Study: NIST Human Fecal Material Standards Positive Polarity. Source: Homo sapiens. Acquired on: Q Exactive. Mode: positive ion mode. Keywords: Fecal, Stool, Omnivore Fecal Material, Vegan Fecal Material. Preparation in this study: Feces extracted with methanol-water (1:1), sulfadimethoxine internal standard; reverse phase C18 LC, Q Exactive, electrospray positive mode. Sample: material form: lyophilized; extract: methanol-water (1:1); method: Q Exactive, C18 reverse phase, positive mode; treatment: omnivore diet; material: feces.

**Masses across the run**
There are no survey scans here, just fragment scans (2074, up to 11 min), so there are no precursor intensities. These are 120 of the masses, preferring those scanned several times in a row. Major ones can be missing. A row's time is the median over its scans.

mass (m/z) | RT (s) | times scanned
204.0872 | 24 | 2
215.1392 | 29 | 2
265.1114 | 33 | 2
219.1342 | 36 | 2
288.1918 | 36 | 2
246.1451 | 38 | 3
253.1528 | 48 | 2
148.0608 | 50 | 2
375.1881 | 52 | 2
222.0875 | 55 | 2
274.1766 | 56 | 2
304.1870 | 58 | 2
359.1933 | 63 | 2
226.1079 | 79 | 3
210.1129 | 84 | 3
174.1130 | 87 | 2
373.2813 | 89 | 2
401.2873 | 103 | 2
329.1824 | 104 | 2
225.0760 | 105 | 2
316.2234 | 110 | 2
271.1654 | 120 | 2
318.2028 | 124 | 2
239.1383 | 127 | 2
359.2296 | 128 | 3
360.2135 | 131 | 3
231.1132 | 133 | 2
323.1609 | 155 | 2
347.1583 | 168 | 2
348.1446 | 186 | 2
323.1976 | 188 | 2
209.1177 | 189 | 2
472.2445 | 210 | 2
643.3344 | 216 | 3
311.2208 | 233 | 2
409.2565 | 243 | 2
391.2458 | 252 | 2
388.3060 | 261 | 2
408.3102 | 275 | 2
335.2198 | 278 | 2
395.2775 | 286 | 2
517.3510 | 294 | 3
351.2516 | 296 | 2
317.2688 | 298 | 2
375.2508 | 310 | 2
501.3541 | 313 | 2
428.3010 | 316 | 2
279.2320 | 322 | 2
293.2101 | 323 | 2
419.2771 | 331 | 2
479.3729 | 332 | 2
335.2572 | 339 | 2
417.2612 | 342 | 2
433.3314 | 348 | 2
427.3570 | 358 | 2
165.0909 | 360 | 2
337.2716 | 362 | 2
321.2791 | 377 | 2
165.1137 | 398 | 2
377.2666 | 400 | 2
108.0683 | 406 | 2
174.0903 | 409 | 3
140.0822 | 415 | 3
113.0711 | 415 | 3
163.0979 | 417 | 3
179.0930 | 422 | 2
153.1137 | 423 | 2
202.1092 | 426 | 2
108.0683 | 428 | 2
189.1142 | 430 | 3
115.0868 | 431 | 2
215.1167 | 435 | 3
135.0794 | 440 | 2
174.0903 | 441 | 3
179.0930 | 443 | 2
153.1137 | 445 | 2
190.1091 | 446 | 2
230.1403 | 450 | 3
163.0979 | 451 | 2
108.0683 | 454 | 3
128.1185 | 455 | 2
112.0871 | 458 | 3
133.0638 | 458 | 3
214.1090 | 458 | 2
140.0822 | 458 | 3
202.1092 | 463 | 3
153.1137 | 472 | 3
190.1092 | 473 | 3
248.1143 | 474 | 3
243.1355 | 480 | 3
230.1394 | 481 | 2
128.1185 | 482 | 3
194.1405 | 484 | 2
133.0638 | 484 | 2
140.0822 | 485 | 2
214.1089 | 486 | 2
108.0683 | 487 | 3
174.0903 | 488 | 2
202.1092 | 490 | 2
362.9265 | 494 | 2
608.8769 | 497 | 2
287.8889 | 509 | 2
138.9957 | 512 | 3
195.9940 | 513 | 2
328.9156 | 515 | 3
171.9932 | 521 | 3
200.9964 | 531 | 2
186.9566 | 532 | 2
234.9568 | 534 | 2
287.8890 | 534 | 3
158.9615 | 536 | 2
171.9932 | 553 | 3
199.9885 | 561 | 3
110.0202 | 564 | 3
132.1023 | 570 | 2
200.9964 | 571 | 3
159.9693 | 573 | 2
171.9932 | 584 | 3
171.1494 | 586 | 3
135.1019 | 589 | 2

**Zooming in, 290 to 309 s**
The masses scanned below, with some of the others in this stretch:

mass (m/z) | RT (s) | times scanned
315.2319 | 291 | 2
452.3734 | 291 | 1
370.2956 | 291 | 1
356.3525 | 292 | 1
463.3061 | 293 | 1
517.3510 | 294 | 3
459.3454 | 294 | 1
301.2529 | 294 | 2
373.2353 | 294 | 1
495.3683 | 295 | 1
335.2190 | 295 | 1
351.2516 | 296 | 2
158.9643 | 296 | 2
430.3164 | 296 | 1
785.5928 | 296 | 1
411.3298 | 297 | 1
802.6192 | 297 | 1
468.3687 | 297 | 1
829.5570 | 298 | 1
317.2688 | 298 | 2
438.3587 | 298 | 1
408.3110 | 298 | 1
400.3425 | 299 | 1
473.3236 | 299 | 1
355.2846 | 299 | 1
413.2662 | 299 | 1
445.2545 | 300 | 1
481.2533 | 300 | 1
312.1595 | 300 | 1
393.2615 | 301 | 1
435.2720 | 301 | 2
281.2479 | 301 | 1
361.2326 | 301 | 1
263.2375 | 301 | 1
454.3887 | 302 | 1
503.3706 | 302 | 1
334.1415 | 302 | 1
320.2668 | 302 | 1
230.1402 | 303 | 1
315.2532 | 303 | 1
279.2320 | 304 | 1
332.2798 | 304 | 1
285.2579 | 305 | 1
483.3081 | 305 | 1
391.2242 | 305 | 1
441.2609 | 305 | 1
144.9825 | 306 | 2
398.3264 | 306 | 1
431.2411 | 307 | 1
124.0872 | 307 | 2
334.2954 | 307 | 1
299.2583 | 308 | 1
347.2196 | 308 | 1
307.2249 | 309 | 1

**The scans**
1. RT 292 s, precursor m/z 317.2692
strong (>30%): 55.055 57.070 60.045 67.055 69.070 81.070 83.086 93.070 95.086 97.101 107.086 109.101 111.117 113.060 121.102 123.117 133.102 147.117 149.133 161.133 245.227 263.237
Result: [M+H]+ of C18H36O4; probably 9,10-Dihydroxystearic acid, CCCCCCCCC(O)C(O)CCCCCCCC(=O)O or a near isomer. Estimated probability 0.82. Class: Fatty Acyls.
Peaks: 55.055 C4H7+; 57.070 C4H9+; 67.055 C5H7+; 69.070 C5H9+; 81.070 C6H9+; 83.086 C6H11+; 93.070 C7H9+; 95.086 C7H11+; 97.101 C7H13+; 107.086 C8H11+; 109.101 C8H13+; 111.117 C8H15+; 113.060 C6H9O2+; 121.102 C9H13+; 123.117 C9H15+; 133.102 C10H13+; 147.117 C11H15+; 149.133 C11H17+; 161.133 C12H17+; 245.227 C18H29+; 263.237 C18H31O+ (loss of 3 H2O)

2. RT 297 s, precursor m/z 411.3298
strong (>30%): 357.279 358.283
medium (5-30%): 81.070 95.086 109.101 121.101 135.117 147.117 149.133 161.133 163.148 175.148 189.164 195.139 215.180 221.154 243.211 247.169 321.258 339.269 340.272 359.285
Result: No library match. No formula scored well. Small ions: 163.148 C12H19+, 161.133 C12H17+, 149.133 C11H17+, 147.117 C11H15+, 135.117 C10H15+, 121.101 C9H13+, 109.101 C8H13+, 95.086 C7H11+, 81.070 C6H9+.

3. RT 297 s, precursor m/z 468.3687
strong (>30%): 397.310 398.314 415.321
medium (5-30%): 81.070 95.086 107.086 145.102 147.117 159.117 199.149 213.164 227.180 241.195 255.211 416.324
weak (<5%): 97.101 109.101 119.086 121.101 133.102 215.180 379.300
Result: trihydroxycholestanoic acid, C27H46O5, [M+NH4]+, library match (level 2). SMILES CC(CCCC(C)C1CCC2C3C(O)CC4CC(O)CCC4(C)C3CC(O)C12C)C(=O)O.
Peaks: 81.070 C6H9+; 95.086 C7H11+; 97.101 C7H13+; 107.086 C8H11+; 109.101 C8H13+; 119.086 C9H11+; 121.101 C9H13+; 133.102 C10H13+; 145.102 C11H13+; 147.117 C11H15+; 159.117 C12H15+; 199.149 C15H19+; 213.164 C16H21+; 215.180 C16H23+; 227.180 C17H23+; 241.195 C18H25+; 255.211 C19H27+; 379.300 C27H39O+; 397.310 C27H41O2+; 415.321 C27H43O3+ (loss of 2 H2O + NH3)

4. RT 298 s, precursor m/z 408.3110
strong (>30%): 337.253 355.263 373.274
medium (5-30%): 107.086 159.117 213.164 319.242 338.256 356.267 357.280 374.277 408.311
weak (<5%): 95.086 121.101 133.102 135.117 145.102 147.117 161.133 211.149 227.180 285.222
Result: Tentatively 7alpha-hydroxy-3-oxo-5beta-cholan-24-oate, CC(CCC(=O)O)C1CCC2C3C(O)CC4CC(=O)CCC4(C)C3CCC12C or a related isomer (C24H38O4, [M+NH4]+). Estimated probability 0.69. Class: Steroids and steroid derivatives.
Ranked candidates for C24H38O4 [M+NH4]+: 7alpha-hydroxy-3-oxo-5beta-cholan-24-oate, CC(CCC(=O)O)C1CCC2C3C(O)CC4CC(=O)CCC4(C)C3CCC12C (41%); 12alpha-hydroxy-3-oxo-5beta-cholan-24-oate, CC(CCC(=O)O)C1CCC2C3CCC4CC(=O)CCC4(C)C3CC(O)C12C (24%); 3beta-Hydroxy-11-oxo-5beta-cholan-24-oic Acid, CC(CCC(=O)O)C1CCC2C3CCC4CC(O)CCC4(C)C3C(=O)CC12C (6%); CC(CCC(=O)O)C1CCC2C3CC(=O)C4CC(O)CCC4(C)C3CCC12C (5%); not listed (24%)
Peaks: 107.086 C8H11+; 147.117 C11H15+; 159.117 C12H15+; 213.164 C16H21+; 319.242 C24H31+; 337.253 C24H33O+; 355.263 C24H35O2+ (loss of 2 H2O + NH3); 373.274 C24H37O3+ (loss of H2O + NH3); 408.311 precursor

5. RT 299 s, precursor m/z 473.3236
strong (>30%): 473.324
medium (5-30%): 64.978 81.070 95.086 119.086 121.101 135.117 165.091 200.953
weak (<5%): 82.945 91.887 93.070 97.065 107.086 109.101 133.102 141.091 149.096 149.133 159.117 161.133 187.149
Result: Comes out with scan 3, and the two masses fit one molecule, C27H46O5, as [M+NH4]+ there and [M+Na]+ here. That would make the ion C27H46NaO5+.
Peaks: 81.070 C6H9+; 93.070 C7H9+; 95.086 C7H11+; 97.065 C6H9O+; 107.086 C8H11+; 109.101 C8H13+; 119.086 C9H11+; 121.101 C9H13+; 133.102 C10H13+; 135.117 C10H15+; 141.091 C8H13O2+; 149.096 C10H13O+; 149.133 C11H17+; 159.117 C12H15+; 161.133 C12H17+; 165.091 C10H13O2+; 187.149 C14H19+; 473.324 precursor

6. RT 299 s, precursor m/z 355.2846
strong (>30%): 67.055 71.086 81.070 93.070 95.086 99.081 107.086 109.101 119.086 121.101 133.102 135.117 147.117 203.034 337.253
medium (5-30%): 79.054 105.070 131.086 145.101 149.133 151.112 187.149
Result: Tentatively the lipid MG 18:2 (C21H38O4, [M+H]+). Estimated probability 0.56.
Peaks: 67.055 C5H7+; 71.086 C5H11+; 79.054 C6H7+; 81.070 C6H9+; 93.070 C7H9+; 95.086 C7H11+; 99.081 C6H11O+; 105.070 C8H9+; 107.086 C8H11+; 109.101 C8H13+; 119.086 C9H11+; 121.101 C9H13+; 131.086 C10H11+; 133.102 C10H13+; 135.117 C10H15+; 145.101 C11H13+; 147.117 C11H15+; 149.133 C11H17+; 151.112 C10H15O+; 187.149 C14H19+

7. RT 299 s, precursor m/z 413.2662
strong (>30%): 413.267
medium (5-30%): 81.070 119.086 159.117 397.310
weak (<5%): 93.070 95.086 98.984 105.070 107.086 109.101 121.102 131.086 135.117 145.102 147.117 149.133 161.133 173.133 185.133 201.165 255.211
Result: Appears at about the same time as scan 4, and together they fit one molecule, C24H38O4, as [M+NH4]+ there and [M+Na]+ here. The ion is then C24H38NaO4+.
Ranked candidates for C24H38O4 [M+Na]+: Apocholic acid, CC(CCC(=O)O)C1CCC2=C3CCC4CC(O)CCC4(C)C3CC(O)C21C (27%); 7alpha-hydroxy-3-oxo-5beta-cholan-24-oate, CC(CCC(=O)O)C1CCC2C3C(O)CC4CC(=O)CCC4(C)C3CCC12C (18%); CC(CCC(=O)O)C1CCC2C3CC(=O)C4CC(O)CCC4(C)C3CCC12C (12%); not listed (43%)
Peaks: 81.070 C6H9+; 93.070 C7H9+; 95.086 C7H11+; 105.070 C8H9+; 107.086 C8H11+; 109.101 C8H13+; 119.086 C9H11+; 121.102 C9H13+; 131.086 C10H11+; 135.117 C10H15+; 145.102 C11H13+; 147.117 C11H15+; 149.133 C11H17+; 159.117 C12H15+; 161.133 C12H17+; 173.133 C13H17+; 185.133 C14H17+; 201.165 C15H21+; 255.211 C19H27+ (loss of C5H11NaO4); 413.267 precursor

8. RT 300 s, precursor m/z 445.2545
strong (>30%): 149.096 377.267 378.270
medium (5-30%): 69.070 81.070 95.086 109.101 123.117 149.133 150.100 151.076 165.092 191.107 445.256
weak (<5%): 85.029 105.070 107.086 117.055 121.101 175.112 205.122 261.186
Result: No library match. No formula scored well. Small ions: 165.092 C10H13O2+, 151.076 C9H11O2+, 149.133 C11H17+, 149.096 C10H13O+, 123.117 C9H15+, 109.101 C8H13+, 95.086 C7H11+, 81.070 C6H9+, 69.070 C5H9+.

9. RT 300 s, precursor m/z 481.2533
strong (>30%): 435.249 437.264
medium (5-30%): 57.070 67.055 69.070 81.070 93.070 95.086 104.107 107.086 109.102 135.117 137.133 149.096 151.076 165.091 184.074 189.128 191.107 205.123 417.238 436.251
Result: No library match. Tentative formulas, best first: C24H37N2O8+, score 0.39. Mass differences fit CO2 to 437.264, CH2O2 to 435.249. Small ions: 149.096 C10H13O+, 137.133 C10H17+, 135.117 C10H15+, 109.102 C8H13+, 107.086 C8H11+, 104.107 C5H14NO+, 95.086 C7H11+, 93.070 C7H9+, 81.070 C6H9+, 69.070 C5H9+, 67.055 C5H7+, 57.070 C4H9+.

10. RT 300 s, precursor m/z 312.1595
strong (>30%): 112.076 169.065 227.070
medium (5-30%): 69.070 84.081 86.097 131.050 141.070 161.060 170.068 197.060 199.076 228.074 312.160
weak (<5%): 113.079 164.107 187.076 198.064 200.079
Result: Likely Piperettine, O=C(C=CC=CC=Cc1ccc2c(c1)OCO2)N1CCCCC1 (C19H21NO3, [M+H]+). Estimated probability 0.72. Class: Benzodioxoles.
Ranked candidates for C19H21NO3 [M+H]+: Piperettine, O=C(C=CC=CC=Cc1ccc2c(c1)OCO2)N1CCCCC1 (72%); not listed (28%)
Peaks: 69.070 C5H9+; 84.081 C5H10N+ tetrahydropyridinium (piperidine type); 86.097 C5H12N+ from *N1CCCCC1; 112.076 C6H10NO+ from *C(=O)N1CCCCC1; 131.050 C9H7O+ (loss of C10H15NO2); 141.070 C11H9+ (loss of C8H13NO3); 161.060 C10H9O2+ (loss of C9H13NO); 164.107 C10H14NO+ from *C=CC=CC(=O)N1CCCCC1; 169.065 C12H9O+ (loss of C7H13NO2); 187.076 C12H11O2+ (loss of C7H11NO); 197.060 C13H9O2+ (loss of C6H13NO); 199.076 C13H11O2+ from *C=CC=CC=Cc1ccc2c(c1)OCO2; 227.070 C14H11O3+ from *C(=O)C=CC=CC=Cc1ccc2c(c1)OCO2; 312.160 precursor

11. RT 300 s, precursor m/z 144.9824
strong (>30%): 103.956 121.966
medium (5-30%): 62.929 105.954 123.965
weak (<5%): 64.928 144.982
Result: Reads as inorganic or metal-containing ion. Estimated probability 0.80.

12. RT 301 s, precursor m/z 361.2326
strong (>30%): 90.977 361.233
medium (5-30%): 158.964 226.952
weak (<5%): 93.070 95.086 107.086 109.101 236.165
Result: Elutes with scan 1, and together they fit one molecule, C18H36O4, as [M+H]+ there and [M+2Na-H]+ here. Without that clue: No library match. No formula scored well. Small ions: 109.101 C8H13+, 95.086 C7H11+.

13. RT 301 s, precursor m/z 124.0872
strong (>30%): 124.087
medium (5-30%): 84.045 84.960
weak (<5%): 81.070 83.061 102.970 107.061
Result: Best ion formula, uncertain: C6H10N3+.

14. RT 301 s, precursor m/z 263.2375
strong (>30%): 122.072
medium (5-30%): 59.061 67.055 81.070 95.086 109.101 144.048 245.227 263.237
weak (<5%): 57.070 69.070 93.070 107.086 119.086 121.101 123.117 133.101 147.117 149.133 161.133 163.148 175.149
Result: The ion is C18H31O+.

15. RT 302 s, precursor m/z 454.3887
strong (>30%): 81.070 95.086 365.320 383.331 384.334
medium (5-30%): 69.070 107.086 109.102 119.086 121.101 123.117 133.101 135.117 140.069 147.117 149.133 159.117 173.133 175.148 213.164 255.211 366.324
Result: Likely formula C27H48O4 ([M+NH4]+, ion C27H52NO4+). Estimated probability 0.96. Class: Steroids and steroid derivatives.
Ranked candidates for C27H48O4 [M+NH4]+: Cholestane-3,7,12,25-tetrol, CC(CCCC(C)(C)O)C1CCC2C3C(O)CC4CC(O)CCC4(C)C3CC(O)C12C (11%); 5beta-cholestane-3alpha,7alpha,12alpha,26-tetrol, CC(CO)CCCC(C)C1CCC2C3C(O)CC4CC(O)CCC4(C)C3CC(O)C12C (8%); 5beta-cholestane-3alpha,7alpha,12alpha,24-tetrol, CC(C)C(O)CCC(C)C1CCC2C3C(O)CC4CC(O)CCC4(C)C3CC(O)C12C (5%); 5beta-Cholestane-3alpha,7alpha,12alpha,23-tetrol, CC(C)CC(O)CC(C)C1CCC2C3C(O)CC4CC(O)CCC4(C)C3CC(O)C12C (3%); not listed (73%)
Peaks: 69.070 C5H9+; 81.070 C6H9+; 95.086 C7H11+; 107.086 C8H11+; 109.102 C8H13+; 119.086 C9H11+; 121.101 C9H13+; 123.117 C9H15+; 133.101 C10H13+; 135.117 C10H15+; 147.117 C11H15+; 149.133 C11H17+; 159.117 C12H15+; 173.133 C13H17+; 175.148 C13H19+; 213.164 C16H21+; 365.320 C27H41+; 383.331 C27H43O+

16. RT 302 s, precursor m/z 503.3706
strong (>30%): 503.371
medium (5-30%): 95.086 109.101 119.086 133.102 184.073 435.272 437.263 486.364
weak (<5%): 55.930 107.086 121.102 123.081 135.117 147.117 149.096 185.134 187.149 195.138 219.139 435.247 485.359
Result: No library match. No formula scored well. Small ions: 149.096 C10H13O+, 147.117 C11H15+, 135.117 C10H15+, 133.102 C10H13+, 123.081 C8H11O+, 121.102 C9H13+, 119.086 C9H11+, 109.101 C8H13+, 107.086 C8H11+, 95.086 C7H11+.

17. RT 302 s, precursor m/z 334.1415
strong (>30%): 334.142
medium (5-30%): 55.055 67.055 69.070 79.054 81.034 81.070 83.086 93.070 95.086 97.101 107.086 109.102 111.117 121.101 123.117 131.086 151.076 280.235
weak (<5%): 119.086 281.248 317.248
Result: Appears at about the same time as scan 10, and the two masses fit one molecule, C19H21NO3, as [M+H]+ there and [M+Na]+ here. Without that clue: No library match. No formula scored well. Small ions: 131.086 C10H11+, 123.117 C9H15+, 121.101 C9H13+, 119.086 C9H11+, 111.117 C8H15+, 109.102 C8H13+, 107.086 C8H11+, 97.101 C7H13+, 95.086 C7H11+, 93.070 C7H9+, 83.086 C6H11+, 81.070 C6H9+, 81.034 C5H5O+, 79.054 C6H7+, 69.070 C5H9+, 67.055 C5H7+, 55.055 C4H7+.

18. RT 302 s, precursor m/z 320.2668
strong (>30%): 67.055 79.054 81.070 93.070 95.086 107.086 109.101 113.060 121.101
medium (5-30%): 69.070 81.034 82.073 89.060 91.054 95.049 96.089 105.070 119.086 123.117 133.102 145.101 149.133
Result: Best ion formula, uncertain: C21H35O2+. What was isolated is the M+1 isotope of that ion. Estimated probability 0.83.

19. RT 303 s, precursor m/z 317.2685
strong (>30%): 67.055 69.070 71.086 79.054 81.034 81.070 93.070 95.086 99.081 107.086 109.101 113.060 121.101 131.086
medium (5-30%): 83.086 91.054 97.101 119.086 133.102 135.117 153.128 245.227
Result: [M+H]+ of C18H36O4; probably 9,10-Dihydroxystearic acid, CCCCCCCCC(O)C(O)CCCCCCCC(=O)O or a near isomer. Estimated probability 0.77. Class: Fatty Acyls.
Peaks: 67.055 C5H7+; 69.070 C5H9+; 71.086 C5H11+; 79.054 C6H7+; 81.034 C5H5O+; 81.070 C6H9+; 83.086 C6H11+; 91.054 C7H7+; 93.070 C7H9+; 95.086 C7H11+; 97.101 C7H13+; 99.081 C6H11O+; 107.086 C8H11+; 109.101 C8H13+; 113.060 C6H9O2+; 119.086 C9H11+; 121.101 C9H13+; 131.086 C10H11+; 133.102 C10H13+; 135.117 C10H15+; 153.128 C10H17O+; 245.227 C18H29+

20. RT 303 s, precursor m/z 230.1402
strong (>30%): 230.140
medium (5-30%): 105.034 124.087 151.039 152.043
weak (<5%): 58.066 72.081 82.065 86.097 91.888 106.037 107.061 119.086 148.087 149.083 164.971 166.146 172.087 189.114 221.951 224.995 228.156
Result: Best ion formula, uncertain: C12H16N5+. The call may need more than this one scan.

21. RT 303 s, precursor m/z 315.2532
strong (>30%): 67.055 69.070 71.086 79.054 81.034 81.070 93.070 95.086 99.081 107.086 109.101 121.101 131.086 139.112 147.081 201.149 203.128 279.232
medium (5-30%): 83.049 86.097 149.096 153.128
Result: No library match. No formula scored well. Mass differences fit 2 H2O to 279.232. Small ions: 153.128 C10H17O+, 139.112 C9H15O+, 109.101 C8H13+, 107.086 C8H11+, 99.081 C6H11O+, 95.086 C7H11+, 93.070 C7H9+, 86.097 C5H12N+, 83.049 C5H7O+, 81.070 C6H9+, 81.034 C5H5O+, 79.054 C6H7+, 71.086 C5H11+, 69.070 C5H9+, 67.055 C5H7+. Possible markers: 86.097 (leucine or isoleucine immonium).

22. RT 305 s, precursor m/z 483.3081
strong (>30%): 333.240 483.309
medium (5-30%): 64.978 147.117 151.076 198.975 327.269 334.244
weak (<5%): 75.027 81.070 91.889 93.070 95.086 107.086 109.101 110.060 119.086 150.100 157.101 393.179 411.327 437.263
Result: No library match. No formula scored well. Small ions: 157.101 C12H13+, 147.117 C11H15+, 119.086 C9H11+, 110.060 C6H8NO+, 109.101 C8H13+, 107.086 C8H11+, 95.086 C7H11+, 93.070 C7H9+, 81.070 C6H9+.

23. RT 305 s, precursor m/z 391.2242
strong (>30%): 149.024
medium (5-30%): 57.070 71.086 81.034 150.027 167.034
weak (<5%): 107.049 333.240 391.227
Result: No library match. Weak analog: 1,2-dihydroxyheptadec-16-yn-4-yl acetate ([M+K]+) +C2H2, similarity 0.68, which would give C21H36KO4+. No formula scored well. Small ions: 81.034 C5H5O+, 71.086 C5H11+, 57.070 C4H9+.

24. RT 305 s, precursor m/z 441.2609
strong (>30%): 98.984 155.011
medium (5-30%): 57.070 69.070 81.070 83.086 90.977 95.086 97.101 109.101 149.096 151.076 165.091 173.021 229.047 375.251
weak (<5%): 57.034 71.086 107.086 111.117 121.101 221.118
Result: Tentatively the lipid LPG O-14:1 (C20H41O8P, [M+H]+). Estimated probability 0.53.
Peaks: 57.034 C3H5O+; 57.070 C4H9+; 69.070 C5H9+; 71.086 C5H11+; 81.070 C6H9+; 83.086 C6H11+; 95.086 C7H11+; 97.101 C7H13+; 98.984 H4O4P+; 107.086 C8H11+; 109.101 C8H13+; 111.117 C8H15+; 121.101 C9H13+; 149.096 C10H13O+; 151.076 C9H11O2+; 155.011 C3H8O5P+; 165.091 C10H13O2+; 173.021 C3H10O6P+; 221.118 C13H17O3+; 229.047 C6H14O7P+

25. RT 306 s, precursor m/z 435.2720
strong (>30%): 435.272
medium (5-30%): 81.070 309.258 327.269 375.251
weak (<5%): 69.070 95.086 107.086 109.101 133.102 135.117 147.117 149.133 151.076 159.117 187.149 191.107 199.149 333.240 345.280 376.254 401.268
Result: Best ion formula, uncertain: C23H40NaO6+. Estimated probability 0.57.
Peaks: 69.070 C5H9+; 81.070 C6H9+; 95.086 C7H11+; 107.086 C8H11+; 109.101 C8H13+; 133.102 C10H13+; 135.117 C10H15+; 147.117 C11H15+; 149.133 C11H17+; 151.076 C9H11O2+; 159.117 C12H15+; 187.149 C14H19+; 191.107 C12H15O2+; 199.149 C15H19+; 333.240 C19H34NaO3+ (loss of C4H6O3); 375.251 C21H36NaO4+ (loss of C2H4O2); 435.272 precursor

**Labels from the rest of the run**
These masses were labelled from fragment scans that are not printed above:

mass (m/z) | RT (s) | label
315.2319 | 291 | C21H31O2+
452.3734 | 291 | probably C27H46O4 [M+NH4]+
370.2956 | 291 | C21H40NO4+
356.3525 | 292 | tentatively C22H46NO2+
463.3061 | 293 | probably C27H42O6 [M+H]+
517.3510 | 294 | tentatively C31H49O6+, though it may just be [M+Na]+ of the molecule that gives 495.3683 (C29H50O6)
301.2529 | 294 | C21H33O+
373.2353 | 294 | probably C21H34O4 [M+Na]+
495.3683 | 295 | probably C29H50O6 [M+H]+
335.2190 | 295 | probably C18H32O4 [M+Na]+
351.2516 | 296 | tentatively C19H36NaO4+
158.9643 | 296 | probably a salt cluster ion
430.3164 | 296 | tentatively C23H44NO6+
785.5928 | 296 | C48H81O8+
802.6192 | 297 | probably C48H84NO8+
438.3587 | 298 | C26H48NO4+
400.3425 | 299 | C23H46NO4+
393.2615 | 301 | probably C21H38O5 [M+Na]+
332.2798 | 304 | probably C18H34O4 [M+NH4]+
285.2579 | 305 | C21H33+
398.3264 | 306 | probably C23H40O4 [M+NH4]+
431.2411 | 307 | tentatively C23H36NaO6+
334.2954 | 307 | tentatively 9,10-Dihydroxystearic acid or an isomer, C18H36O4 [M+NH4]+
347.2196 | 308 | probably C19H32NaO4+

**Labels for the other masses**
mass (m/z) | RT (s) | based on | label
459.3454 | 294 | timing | probably [M+H-2H2O]+ of the molecule that gives 495.3683 (C29H50O6)
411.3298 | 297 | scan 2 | no label
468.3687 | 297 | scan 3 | putatively trihydroxycholestanoic acid, C27H46O5 [M+NH4]+
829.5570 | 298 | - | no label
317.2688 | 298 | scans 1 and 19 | likely 9,10-Dihydroxystearic acid or an isomer, C18H36O4 [M+H]+
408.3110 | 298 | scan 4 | tentatively 7alpha-hydroxy-3-oxo-5beta-cholan-24-oate or an isomer, C24H38O4 [M+NH4]+
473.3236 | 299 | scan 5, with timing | probably [M+Na]+ of the molecule that gives 468.3687 (putatively trihydroxycholestanoic acid)
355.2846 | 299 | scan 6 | tentatively MG 18:2, C21H38O4 [M+H]+
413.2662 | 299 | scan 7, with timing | probably [M+Na]+ of the molecule that gives 408.3110 (tentatively 7alpha-hydroxy-3-oxo-5beta-cholan-24-oate or an isomer)
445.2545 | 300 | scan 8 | no label
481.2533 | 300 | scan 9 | no label
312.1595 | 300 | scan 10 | likely Piperettine, C19H21NO3 [M+H]+
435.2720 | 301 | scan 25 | tentatively C23H40NaO6+
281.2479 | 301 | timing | probably [M+H-2H2O]+ of the molecule that gives 317.2688 (likely 9,10-Dihydroxystearic acid or an isomer)
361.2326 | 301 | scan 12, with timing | probably [M+2Na-H]+ of the molecule that gives 317.2688 (likely 9,10-Dihydroxystearic acid or an isomer)
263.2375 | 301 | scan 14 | probably C18H31O+
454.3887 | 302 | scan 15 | probably C27H48O4 [M+NH4]+
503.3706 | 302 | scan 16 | no label
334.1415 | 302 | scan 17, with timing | probably [M+Na]+ of the molecule that gives 312.1595 (likely Piperettine)
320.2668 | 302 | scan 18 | perhaps an isotope peak of C21H35O2+
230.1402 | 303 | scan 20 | tentatively C12H16N5+
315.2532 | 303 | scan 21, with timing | probably [M+H]+ of the molecule that gives 332.2798 (C18H34O4)
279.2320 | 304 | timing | probably [M+H-2H2O]+ of the molecule that gives 332.2798 (C18H34O4)
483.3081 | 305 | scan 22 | no label
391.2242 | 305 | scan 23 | no label
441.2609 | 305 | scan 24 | tentatively LPG O-14:1, C20H41O8P [M+H]+
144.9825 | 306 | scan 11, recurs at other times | probably an inorganic or metal-containing ion (perhaps background, or a peak's tail)
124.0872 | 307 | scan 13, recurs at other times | tentatively C6H10N3+ (perhaps background, or a peak's tail)
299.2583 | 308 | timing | probably [M+H-H2O]+ of the molecule that gives 334.2954 (tentatively 9,10-Dihydroxystearic acid or an isomer)
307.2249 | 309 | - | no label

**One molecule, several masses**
- At 295 s, 2 masses probably come from one molecule, C29H50O6: 495.3683 [M+H]+ and 459.3454 [M+H-2H2O]+.
- At 297 s, 2 masses probably come from one molecule, putatively trihydroxycholestanoic acid (C27H46O5): 468.3687 [M+NH4]+ and 473.3236 [M+Na]+.
- At 298 s, 3 masses probably come from one molecule, likely 9,10-Dihydroxystearic acid or an isomer (C18H36O4): 317.2688 [M+H]+, 281.2479 [M+H-2H2O]+ and 361.2326 [M+2Na-H]+.
- At 298 s, 2 masses probably come from one molecule, tentatively 7alpha-hydroxy-3-oxo-5beta-cholan-24-oate or an isomer (C24H38O4): 408.3110 [M+NH4]+ and 413.2662 [M+Na]+.
- At 300 s, 2 masses probably come from one molecule, likely Piperettine (C19H21NO3): 312.1595 [M+H]+ and 334.1415 [M+Na]+.
- At 304 s, 3 masses probably come from one molecule, C18H34O4: 332.2798 [M+NH4]+, 315.2532 [M+H]+ and 279.2320 [M+H-2H2O]+.
- At 307 s, 2 masses probably come from one molecule, tentatively 9,10-Dihydroxystearic acid or an isomer (C18H36O4): 334.2954 [M+NH4]+ and 299.2583 [M+H-H2O]+.